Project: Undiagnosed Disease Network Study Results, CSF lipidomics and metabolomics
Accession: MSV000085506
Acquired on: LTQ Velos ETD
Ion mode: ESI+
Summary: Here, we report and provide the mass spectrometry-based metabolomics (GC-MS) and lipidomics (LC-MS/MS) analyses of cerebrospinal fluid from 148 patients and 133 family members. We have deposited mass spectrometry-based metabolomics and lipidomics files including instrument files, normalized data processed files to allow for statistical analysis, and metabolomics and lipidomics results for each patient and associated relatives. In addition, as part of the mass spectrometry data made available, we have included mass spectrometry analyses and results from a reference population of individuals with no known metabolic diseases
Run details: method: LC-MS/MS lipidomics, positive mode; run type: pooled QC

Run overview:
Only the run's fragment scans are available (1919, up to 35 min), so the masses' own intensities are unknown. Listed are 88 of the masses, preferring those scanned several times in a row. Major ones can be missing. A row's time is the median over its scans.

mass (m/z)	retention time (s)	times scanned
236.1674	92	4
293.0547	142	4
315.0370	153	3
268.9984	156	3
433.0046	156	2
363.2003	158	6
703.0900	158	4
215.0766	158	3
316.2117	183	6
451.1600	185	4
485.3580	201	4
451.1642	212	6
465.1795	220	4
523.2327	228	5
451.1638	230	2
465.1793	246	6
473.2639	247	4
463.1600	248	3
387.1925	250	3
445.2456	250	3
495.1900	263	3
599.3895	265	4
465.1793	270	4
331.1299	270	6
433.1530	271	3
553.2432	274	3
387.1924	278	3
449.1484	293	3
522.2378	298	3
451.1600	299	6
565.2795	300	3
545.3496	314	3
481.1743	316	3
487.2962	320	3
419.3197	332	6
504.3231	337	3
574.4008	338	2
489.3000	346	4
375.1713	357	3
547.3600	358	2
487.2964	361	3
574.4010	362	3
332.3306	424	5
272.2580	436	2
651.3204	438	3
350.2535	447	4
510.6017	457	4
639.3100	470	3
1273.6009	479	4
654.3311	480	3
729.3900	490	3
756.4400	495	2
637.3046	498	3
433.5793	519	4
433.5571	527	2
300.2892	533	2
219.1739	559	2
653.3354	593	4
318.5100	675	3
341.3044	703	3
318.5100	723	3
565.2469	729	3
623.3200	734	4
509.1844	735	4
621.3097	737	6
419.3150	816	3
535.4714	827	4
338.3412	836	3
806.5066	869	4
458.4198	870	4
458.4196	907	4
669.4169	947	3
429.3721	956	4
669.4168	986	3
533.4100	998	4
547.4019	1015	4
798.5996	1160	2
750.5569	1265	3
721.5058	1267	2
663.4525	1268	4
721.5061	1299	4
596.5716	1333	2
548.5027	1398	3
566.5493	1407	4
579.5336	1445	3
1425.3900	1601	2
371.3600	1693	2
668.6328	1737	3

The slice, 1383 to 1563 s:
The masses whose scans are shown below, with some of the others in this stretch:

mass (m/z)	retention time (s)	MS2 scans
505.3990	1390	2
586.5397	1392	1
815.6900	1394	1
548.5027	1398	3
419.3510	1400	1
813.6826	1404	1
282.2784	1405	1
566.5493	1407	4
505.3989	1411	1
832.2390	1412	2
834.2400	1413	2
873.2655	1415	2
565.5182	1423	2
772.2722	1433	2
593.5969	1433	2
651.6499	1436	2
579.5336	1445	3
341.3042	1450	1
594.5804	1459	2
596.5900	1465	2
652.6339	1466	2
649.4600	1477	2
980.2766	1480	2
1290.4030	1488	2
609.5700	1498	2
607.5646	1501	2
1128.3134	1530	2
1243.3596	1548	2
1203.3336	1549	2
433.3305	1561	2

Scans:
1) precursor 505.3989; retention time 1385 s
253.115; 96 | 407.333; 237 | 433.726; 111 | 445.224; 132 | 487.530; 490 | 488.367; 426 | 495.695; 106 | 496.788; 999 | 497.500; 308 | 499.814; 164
Best ion formula, uncertain: C30H53N2O4+.

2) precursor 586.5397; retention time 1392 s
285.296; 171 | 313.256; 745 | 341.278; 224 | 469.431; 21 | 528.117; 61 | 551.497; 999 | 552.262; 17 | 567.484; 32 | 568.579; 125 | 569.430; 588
Composition C35H72NO5+; not identified further.

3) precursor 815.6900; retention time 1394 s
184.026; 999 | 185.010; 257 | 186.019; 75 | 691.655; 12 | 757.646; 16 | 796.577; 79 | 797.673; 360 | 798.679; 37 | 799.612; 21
Best ion formula, uncertain: C47H94N2O6P+. The selected precursor is its M+2 isotope peak.

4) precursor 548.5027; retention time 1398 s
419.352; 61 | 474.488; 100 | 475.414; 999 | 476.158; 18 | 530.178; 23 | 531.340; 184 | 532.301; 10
[M+NH4]+ of C35H62O3; probably Irganox 1076, CCCCCCCCCCCCCCCCCCOC(=O)CCc1cc(C(C)(C)C)c(O)c(C(C)(C)C)c1 or a near isomer. (p = 0.78). Class: Fatty Acyls. A better scan would help confirm this.
Assigned peaks:
m/z 419.352 C27H47O3+
m/z 475.414 C31H55O3+ (C4H11N lost)

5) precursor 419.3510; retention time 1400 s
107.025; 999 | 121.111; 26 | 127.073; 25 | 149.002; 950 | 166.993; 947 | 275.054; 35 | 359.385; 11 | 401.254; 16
Best ion formula, uncertain: C27H47O3+. A better scan would help confirm this. Some main peaks are unassigned, so the spectrum may be mixed.

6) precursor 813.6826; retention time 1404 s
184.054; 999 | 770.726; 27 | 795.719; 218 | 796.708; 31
Best ion formula, uncertain: C47H94N2O6P+. A better scan would help confirm this.

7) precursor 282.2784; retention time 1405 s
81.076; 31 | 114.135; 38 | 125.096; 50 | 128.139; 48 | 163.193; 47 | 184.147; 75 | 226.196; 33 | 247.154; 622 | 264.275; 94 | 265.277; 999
Best ion formula, uncertain: C18H36NO+. (p = 0.86).
Assigned peaks:
m/z 125.096 C8H13O+

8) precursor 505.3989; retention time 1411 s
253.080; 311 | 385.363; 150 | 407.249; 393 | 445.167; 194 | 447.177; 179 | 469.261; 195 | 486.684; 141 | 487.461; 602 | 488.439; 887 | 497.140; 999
Best ion formula, uncertain: C30H53N2O4+. A better scan would help confirm this. Some main peaks are unassigned, so the spectrum may be mixed.

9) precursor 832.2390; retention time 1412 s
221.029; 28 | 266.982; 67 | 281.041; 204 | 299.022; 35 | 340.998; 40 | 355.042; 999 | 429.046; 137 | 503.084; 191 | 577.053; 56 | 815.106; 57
Likely siloxane background ion. A better scan would help confirm this. (p = 0.93)

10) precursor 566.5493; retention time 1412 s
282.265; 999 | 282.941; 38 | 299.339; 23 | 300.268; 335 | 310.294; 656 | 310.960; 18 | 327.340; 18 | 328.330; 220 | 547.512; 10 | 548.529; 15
Composition C36H72NO3+; not identified further. A better scan would help confirm this. Some main peaks are unassigned, so the spectrum may be mixed.

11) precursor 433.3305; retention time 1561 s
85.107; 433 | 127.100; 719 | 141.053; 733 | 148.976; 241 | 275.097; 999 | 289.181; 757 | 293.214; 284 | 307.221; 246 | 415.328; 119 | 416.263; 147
Best ion formula, uncertain: C27H45O4+. Some main peaks are unassigned, so the spectrum may be mixed.

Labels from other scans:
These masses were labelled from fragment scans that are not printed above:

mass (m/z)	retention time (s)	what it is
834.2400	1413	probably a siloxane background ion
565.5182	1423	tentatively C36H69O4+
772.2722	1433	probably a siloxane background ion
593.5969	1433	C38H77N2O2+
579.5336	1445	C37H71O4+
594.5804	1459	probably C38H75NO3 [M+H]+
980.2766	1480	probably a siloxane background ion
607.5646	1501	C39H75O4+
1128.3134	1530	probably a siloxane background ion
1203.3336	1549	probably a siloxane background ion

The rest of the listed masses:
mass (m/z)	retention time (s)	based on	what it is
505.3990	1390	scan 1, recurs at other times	tentatively C30H53N2O4+ (perhaps background, or a peak's tail)
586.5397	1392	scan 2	probably C35H72NO5+
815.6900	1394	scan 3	perhaps an isotope peak of C47H94N2O6P+
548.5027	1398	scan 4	likely Irganox 1076 or an isomer, C35H62O3 [M+NH4]+, usually a lab contaminant
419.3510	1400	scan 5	tentatively C27H47O3+ (the spectrum may be mixed)
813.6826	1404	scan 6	tentatively C47H94N2O6P+
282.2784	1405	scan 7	tentatively C18H36NO+
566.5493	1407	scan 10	probably C36H72NO3+ (the spectrum may be mixed)
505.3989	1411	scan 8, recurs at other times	tentatively C30H53N2O4+ (the spectrum may be mixed) (perhaps background, or a peak's tail)
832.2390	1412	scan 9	probably a siloxane background ion
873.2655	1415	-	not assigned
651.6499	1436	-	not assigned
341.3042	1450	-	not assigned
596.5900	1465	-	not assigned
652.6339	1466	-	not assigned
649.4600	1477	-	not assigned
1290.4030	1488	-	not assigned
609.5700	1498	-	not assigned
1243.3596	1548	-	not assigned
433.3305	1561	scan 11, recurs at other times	tentatively C27H45O4+ (the spectrum may be mixed) (perhaps background, or a peak's tail)